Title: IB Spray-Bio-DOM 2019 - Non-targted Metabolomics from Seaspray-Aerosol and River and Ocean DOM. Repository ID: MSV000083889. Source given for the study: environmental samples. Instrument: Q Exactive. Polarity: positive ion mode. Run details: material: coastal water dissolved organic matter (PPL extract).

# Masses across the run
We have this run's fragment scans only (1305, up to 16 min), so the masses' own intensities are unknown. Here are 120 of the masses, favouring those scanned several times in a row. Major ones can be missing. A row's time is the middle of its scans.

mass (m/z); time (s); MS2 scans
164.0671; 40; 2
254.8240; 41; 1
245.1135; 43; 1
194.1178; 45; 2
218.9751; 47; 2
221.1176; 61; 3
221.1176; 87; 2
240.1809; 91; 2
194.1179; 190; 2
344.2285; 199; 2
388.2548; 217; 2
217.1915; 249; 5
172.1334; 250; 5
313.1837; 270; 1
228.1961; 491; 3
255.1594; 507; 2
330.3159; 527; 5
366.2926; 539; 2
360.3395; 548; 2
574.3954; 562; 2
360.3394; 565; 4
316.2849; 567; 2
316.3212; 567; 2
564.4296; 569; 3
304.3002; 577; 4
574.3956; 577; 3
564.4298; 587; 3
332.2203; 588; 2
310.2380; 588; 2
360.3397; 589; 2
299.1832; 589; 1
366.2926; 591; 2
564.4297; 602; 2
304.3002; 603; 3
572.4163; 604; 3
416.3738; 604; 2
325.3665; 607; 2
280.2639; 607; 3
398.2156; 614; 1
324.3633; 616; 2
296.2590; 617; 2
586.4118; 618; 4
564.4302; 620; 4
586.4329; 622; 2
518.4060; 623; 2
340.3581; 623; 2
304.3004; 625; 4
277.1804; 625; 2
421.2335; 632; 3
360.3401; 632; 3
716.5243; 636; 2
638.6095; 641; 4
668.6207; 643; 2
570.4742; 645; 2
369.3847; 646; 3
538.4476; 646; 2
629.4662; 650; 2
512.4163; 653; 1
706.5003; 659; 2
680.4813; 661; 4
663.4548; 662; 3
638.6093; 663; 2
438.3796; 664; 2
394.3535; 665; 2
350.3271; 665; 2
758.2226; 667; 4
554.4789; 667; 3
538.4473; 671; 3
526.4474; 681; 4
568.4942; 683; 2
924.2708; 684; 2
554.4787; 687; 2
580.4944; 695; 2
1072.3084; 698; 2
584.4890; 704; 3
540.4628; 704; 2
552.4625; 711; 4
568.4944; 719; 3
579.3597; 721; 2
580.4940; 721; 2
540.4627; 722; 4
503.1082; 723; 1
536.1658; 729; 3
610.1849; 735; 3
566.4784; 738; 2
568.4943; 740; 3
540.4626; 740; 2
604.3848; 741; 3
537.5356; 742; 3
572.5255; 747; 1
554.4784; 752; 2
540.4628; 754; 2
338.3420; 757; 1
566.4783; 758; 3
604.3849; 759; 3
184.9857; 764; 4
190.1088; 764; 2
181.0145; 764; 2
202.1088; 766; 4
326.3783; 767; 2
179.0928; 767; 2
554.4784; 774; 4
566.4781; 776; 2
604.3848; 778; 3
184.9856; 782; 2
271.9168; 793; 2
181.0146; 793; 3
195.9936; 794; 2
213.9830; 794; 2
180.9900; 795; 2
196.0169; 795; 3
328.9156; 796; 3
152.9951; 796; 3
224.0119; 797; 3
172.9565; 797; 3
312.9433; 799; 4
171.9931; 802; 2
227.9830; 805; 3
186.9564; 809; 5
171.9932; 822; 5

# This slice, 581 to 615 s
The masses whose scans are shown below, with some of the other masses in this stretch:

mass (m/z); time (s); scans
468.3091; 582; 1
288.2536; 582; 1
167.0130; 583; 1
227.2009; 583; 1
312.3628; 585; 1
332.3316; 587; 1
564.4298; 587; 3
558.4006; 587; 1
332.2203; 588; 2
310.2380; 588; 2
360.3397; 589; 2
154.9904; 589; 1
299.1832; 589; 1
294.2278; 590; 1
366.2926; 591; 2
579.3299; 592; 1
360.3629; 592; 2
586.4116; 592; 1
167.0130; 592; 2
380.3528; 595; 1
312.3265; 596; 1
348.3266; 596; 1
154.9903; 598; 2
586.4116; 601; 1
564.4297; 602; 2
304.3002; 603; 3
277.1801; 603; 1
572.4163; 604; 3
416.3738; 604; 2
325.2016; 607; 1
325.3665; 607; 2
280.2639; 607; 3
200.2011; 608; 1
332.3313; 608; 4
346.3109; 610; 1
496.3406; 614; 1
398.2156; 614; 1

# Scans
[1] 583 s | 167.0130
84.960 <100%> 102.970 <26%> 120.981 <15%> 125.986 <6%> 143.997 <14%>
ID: Reads as inorganic or metal-containing ion.

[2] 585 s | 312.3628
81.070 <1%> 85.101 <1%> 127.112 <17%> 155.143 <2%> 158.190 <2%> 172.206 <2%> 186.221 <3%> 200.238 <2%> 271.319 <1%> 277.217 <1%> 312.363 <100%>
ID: Ion formula probably C21H46N+.

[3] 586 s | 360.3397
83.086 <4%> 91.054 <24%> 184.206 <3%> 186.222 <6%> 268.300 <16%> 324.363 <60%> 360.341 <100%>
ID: Ion formula probably C22H47ClN+.
Peaks: 83.086 = C6H11+ | 184.206 = C12H26N+ | 186.222 = C12H28N+ | 268.300 = C18H38N+ | 324.363 = C22H46N+ | 360.341 = C22H47ClN+ precursor

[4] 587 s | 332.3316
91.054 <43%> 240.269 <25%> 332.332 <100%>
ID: Benzyl-dimethyl-tetradecylammonium, CCCCCCCCCCCCCC[N+](C)(C)Cc1ccccc1 or a close isomer (C23H42N, [M]+).
Peaks: 91.054 = C7H7+ | 240.269 = C16H34N+ | 332.332 = C23H42N+ precursor

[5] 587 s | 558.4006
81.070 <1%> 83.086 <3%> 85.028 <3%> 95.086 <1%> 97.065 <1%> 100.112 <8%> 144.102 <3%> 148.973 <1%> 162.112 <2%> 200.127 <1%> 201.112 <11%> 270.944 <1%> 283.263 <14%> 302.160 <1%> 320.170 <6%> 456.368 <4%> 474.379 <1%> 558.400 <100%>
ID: Ranked ion formulas (unconfirmed): C30H56NO8+ 0.87. If C30H56NO8+: peaks explained: 474.379 C26H52NO6+, 456.368 C26H50NO5+, 320.170 C14H26NO7+, 302.160 C14H24NO6+, 283.263 C18H35O2+, 201.112 C10H17O4+, 162.112 C7H16NO3+, 144.102 C7H14NO2+, 100.112 C6H14N+, 97.065 C6H9O+, 95.086 C7H11+, 85.028 C4H5O2+, 83.086 C6H11+, 81.070 C6H9+.

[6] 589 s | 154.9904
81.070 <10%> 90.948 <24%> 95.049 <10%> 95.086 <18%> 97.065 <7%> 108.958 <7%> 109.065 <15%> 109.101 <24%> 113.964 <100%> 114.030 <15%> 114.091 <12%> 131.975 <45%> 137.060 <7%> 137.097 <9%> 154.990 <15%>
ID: Probably not a sample metabolite as such: iron adduct ion, FeC4H7N2O+.

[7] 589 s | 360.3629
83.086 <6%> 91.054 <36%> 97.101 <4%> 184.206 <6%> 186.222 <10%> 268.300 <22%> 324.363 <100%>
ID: Composition C25H46N+; not identified further.

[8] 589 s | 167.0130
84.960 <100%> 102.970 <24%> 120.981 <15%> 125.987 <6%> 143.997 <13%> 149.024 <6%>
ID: Reads as inorganic or metal-containing ion.

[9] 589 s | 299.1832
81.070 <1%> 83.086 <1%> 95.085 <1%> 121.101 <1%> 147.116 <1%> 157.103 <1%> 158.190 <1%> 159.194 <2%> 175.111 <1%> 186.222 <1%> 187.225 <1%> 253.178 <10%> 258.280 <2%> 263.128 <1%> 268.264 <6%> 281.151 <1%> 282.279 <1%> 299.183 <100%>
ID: Ion formula probably C14H28NaO5+. This scan alone may not settle the call.

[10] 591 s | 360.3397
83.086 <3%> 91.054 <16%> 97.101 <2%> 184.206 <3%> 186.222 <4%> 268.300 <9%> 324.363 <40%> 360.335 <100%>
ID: Precursor loses HCl to 324.363. Small ions: 97.101 C7H13+, 91.054 C7H7+, 83.086 C6H11+.

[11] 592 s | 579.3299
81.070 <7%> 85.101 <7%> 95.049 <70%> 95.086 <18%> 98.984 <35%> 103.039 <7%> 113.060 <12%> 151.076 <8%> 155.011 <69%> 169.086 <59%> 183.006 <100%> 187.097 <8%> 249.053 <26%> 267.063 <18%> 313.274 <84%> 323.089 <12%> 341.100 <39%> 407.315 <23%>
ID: Ion formula probably C28H52O10P+.
Peaks: 81.070 = C6H9+ | 85.101 = C6H13+ | 95.049 = C6H7O+ | 95.086 = C7H11+ | 98.984 = H4O4P+ | 103.039 = C4H7O3+ | 113.060 = C6H9O2+ | 151.076 = C9H11O2+ | 155.011 = C3H8O5P+ | 169.086 = C9H13O3+ | 183.006 = C4H8O6P+ | 187.097 = C9H15O4+ | 249.053 = C9H14O6P+ | 267.063 = C9H16O7P+ | 313.274 = C19H37O3+ | 323.089 = C12H20O8P+ | 341.100 = C12H22O9P+ | 407.315 = C25H43O4+

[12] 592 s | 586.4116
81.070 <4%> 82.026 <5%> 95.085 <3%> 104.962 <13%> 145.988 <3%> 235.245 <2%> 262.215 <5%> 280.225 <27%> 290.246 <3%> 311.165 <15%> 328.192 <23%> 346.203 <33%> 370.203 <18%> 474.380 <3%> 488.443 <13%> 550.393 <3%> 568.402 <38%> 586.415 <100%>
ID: Ion formula probably C30H61NNaO6S+.
Peaks: 81.070 = C6H9+ | 82.026 = C2H5NNaO+ | 95.085 = C7H11+ | 104.962 = H2NaO3S+ | 145.988 = C2H5NNaO3S+ | 262.215 = C15H29NNaO+ | 280.225 = C15H31NNaO2+ | 290.246 = C17H33NNaO+ | 328.192 = C15H31NNaO3S+ | 346.203 = C15H33NNaO4S+ | 370.203 = C17H33NNaO4S+ | 474.380 = C26H52NO6+ | 568.402 = C30H59NNaO5S+ | 586.415 = C30H61NNaO6S+ precursor
Chance of each structure for C30H61NO6S [M+Na]+: CCCCCCCCCCCCCC(O)C(=O)NC(CS(=O)(=O)O)C(O)CCCCCCCCCCCC 18% | none of these 82%

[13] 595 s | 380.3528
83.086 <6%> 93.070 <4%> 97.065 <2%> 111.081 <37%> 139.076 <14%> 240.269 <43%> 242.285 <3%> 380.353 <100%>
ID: Composition C24H46NO2+; not identified further.
Peaks: 83.086 = C6H11+ | 93.070 = C7H9+ | 97.065 = C6H9O+ | 111.081 = C7H11O+ | 139.076 = C8H11O2+ | 240.269 = C16H34N+ | 242.285 = C16H36N+ | 380.353 = C24H46NO2+ precursor

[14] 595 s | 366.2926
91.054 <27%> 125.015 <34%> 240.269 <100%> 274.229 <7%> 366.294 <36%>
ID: Composition C23H41ClN+; not identified further.
Peaks: 91.054 = C7H7+ | 125.015 = C7H6Cl+ | 240.269 = C16H34N+ | 274.229 = C16H33ClN+ | 366.294 = C23H41ClN+ precursor
Chance of each structure for C23H41ClN [M]+: CCCCCCCCCCCCCC[N+](C)(CCl)Cc1ccccc1 (in silico) 14% | CCCCCCCCCCCCCC[N+](C)(C)C(Cl)c1ccccc1 (in silico) 4% | none of these 82%

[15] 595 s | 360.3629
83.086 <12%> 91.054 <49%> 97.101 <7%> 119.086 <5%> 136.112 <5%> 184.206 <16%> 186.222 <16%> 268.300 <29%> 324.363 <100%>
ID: Composition C25H46N+; not identified further.
Peaks: 83.086 = C6H11+ | 91.054 = C7H7+ | 97.101 = C7H13+ | 119.086 = C9H11+ | 136.112 = C9H14N+ | 184.206 = C12H26N+ | 186.222 = C12H28N+ | 268.300 = C18H38N+

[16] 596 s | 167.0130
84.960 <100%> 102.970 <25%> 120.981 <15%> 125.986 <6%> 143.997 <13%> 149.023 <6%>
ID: Reads as inorganic or metal-containing ion.

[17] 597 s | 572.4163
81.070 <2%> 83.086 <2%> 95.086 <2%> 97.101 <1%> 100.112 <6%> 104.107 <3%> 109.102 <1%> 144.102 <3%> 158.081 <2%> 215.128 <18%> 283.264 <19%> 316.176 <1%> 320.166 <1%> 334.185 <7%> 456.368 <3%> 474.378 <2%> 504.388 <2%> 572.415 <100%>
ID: Ion formula probably C31H58NO8+.
Peaks: 81.070 = C6H9+ | 83.086 = C6H11+ | 95.086 = C7H11+ | 97.101 = C7H13+ | 100.112 = C6H14N+ | 104.107 = C5H14NO+ | 109.102 = C8H13+ | 144.102 = C7H14NO2+ | 158.081 = C7H12NO3+ | 215.128 = C11H19O4+ | 283.264 = C18H35O2+ | 316.176 = C15H26NO6+ | 572.415 = C31H58NO8+ precursor

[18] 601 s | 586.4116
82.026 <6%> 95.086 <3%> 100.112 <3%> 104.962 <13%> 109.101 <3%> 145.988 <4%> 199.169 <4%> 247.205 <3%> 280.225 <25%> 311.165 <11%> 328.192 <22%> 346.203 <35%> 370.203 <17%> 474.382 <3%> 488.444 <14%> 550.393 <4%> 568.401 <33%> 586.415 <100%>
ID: Ion formula probably C30H61NNaO6S+.
Peaks: 82.026 = C2H5NNaO+ | 95.086 = C7H11+ | 100.112 = C6H14N+ | 104.962 = H2NaO3S+ | 109.101 = C8H13+ | 145.988 = C2H5NNaO3S+ | 199.169 = C12H23O2+ | 247.205 = C17H27O+ | 280.225 = C15H31NNaO2+ | 328.192 = C15H31NNaO3S+ | 346.203 = C15H33NNaO4S+ | 370.203 = C17H33NNaO4S+ | 488.444 = C30H59NNaO2+ | 568.401 = C30H59NNaO5S+ | 586.415 = C30H61NNaO6S+ precursor
Chance of each structure for C30H61NO6S [M+Na]+: CCCCCCCCCCCCCC(O)C(=O)NC(CS(=O)(=O)O)C(O)CCCCCCCCCCCC 18% | none of these 82%

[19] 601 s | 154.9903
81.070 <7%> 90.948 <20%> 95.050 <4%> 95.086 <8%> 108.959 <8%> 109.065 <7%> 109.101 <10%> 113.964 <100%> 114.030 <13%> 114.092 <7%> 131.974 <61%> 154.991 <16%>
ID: Probably not a sample metabolite as such: iron adduct ion, FeC4H7N2O+.

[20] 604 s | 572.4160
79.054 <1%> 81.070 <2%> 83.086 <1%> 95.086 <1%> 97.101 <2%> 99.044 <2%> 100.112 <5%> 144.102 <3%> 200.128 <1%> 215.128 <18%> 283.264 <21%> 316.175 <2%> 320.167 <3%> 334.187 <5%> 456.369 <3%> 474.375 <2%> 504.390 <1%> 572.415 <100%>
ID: Ion formula probably C31H58NO8+.
Peaks: 79.054 = C6H7+ | 81.070 = C6H9+ | 83.086 = C6H11+ | 95.086 = C7H11+ | 97.101 = C7H13+ | 99.044 = C5H7O2+ | 100.112 = C6H14N+ | 144.102 = C7H14NO2+ | 200.128 = C10H18NO3+ | 215.128 = C11H19O4+ | 283.264 = C18H35O2+ | 334.187 = C15H28NO7+ | 456.369 = C26H50NO5+ | 504.390 = C27H54NO7+ | 572.415 = C31H58NO8+ precursor

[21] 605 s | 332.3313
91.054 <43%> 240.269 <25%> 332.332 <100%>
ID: Tentatively Benzyl-dimethyl-tetradecylammonium, CCCCCCCCCCCCCC[N+](C)(C)Cc1ccccc1 or a related isomer (C23H42N, [M]+).
Peaks: 91.054 = C7H7+ | 240.269 = C16H34N+ | 332.332 = C23H42N+ precursor

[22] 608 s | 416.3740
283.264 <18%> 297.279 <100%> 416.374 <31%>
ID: Composition C24H50NO4+; not identified further. Likely class: Fatty Acyls.
Peaks: 283.264 = C18H35O2+ | 297.279 = C19H37O2+ | 416.374 = C24H50NO4+ precursor

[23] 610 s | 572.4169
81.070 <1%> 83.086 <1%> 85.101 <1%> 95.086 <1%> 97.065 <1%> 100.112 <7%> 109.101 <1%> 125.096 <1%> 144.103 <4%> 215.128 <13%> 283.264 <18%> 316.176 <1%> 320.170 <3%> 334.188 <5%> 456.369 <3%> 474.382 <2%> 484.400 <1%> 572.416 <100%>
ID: Ion formula probably C31H58NO8+.
Peaks: 81.070 = C6H9+ | 83.086 = C6H11+ | 85.101 = C6H13+ | 95.086 = C7H11+ | 97.065 = C6H9O+ | 100.112 = C6H14N+ | 109.101 = C8H13+ | 125.096 = C8H13O+ | 144.103 = C7H14NO2+ | 215.128 = C11H19O4+ | 283.264 = C18H35O2+ | 316.176 = C15H26NO6+ | 334.188 = C15H28NO7+ | 456.369 = C26H50NO5+ | 484.400 = C28H54NO5+ | 572.416 = C31H58NO8+ precursor

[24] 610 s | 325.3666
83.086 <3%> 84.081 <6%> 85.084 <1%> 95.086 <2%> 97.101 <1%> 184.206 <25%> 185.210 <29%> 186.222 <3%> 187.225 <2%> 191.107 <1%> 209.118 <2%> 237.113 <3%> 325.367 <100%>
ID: Composition C22H46N+; not identified further. The selected precursor is its M+1 isotope peak.

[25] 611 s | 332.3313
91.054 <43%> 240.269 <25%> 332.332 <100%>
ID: Tentatively Benzyl-dimethyl-tetradecylammonium, CCCCCCCCCCCCCC[N+](C)(C)Cc1ccccc1 or a related isomer (C23H42N, [M]+).
Peaks: 91.054 = C7H7+ | 240.269 = C16H34N+ | 332.332 = C23H42N+ precursor

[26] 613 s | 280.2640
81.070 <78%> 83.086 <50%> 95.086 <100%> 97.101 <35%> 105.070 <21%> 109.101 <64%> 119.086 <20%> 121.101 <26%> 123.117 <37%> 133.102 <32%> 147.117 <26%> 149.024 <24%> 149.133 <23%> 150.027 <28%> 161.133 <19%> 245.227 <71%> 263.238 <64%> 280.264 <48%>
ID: Probably FA 18:2 amide, C18H33NO, as [M+H]+.
Peaks: 81.070 = C6H9+ | 83.086 = C6H11+ | 95.086 = C7H11+ | 97.101 = C7H13+ | 105.070 = C8H9+ | 109.101 = C8H13+ | 119.086 = C9H11+ | 121.101 = C9H13+ | 123.117 = C9H15+ | 133.102 = C10H13+ | 147.117 = C11H15+ | 149.133 = C11H17+ | 245.227 = C18H29+ | 263.238 = C18H31O+ | 280.264 = C18H34NO+ precursor

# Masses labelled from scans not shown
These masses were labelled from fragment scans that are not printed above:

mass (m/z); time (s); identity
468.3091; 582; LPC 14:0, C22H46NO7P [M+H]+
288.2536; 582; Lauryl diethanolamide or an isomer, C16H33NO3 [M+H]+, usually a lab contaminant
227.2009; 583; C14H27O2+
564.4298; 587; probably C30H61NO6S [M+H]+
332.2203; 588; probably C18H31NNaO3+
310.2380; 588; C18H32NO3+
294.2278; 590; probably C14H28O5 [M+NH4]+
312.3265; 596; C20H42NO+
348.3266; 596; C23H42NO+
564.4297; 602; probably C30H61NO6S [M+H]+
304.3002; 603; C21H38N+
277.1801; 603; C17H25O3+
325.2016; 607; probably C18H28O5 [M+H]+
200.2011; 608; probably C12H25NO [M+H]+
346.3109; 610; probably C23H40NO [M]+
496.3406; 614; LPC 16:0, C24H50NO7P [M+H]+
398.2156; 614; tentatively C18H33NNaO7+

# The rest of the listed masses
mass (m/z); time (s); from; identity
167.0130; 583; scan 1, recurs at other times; probably an inorganic or metal-containing ion (perhaps background, or a peak's tail)
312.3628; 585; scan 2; tentatively C21H46N+
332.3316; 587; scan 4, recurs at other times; Benzyl-dimethyl-tetradecylammonium or an isomer, C23H42N [M]+, usually a lab contaminant (perhaps background, or a peak's tail)
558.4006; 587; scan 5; no label
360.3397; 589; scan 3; tentatively C22H47ClN+
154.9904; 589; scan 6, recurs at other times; probably an iron adduct ion (perhaps background, or a peak's tail)
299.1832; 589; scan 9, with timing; probably [M+Na]+ of the molecule that gives 294.2278 (C14H28O5)
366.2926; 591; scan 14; C23H41ClN+
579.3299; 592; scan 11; tentatively C28H52O10P+
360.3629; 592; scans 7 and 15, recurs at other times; probably C25H46N+ (perhaps background, or a peak's tail)
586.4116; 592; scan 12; tentatively C30H61NNaO6S+
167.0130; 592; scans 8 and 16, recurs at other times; probably an inorganic or metal-containing ion (perhaps background, or a peak's tail)
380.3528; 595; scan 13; C24H46NO2+
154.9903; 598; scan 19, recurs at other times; probably an iron adduct ion (perhaps background, or a peak's tail)
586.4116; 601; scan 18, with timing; probably [M+Na]+ of the molecule that gives 564.4297 (C30H61NO6S)
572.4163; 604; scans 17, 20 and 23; tentatively C31H58NO8+
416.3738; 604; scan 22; C24H50NO4+
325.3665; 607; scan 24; perhaps an isotope peak of C22H46N+
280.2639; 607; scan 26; likely FA 18:2 amide, C18H33NO [M+H]+
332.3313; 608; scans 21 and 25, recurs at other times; tentatively Benzyl-dimethyl-tetradecylammonium or an isomer, C23H42N [M]+, usually a lab contaminant (perhaps background, or a peak's tail)

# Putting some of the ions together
- At 590 s, 2 masses probably come from one molecule, C14H28O5: 294.2278 [M+NH4]+ and 299.1832 [M+Na]+.
- At 602 s, 2 masses probably come from one molecule, C30H61NO6S: 564.4297 [M+H]+ and 586.4116 [M+Na]+.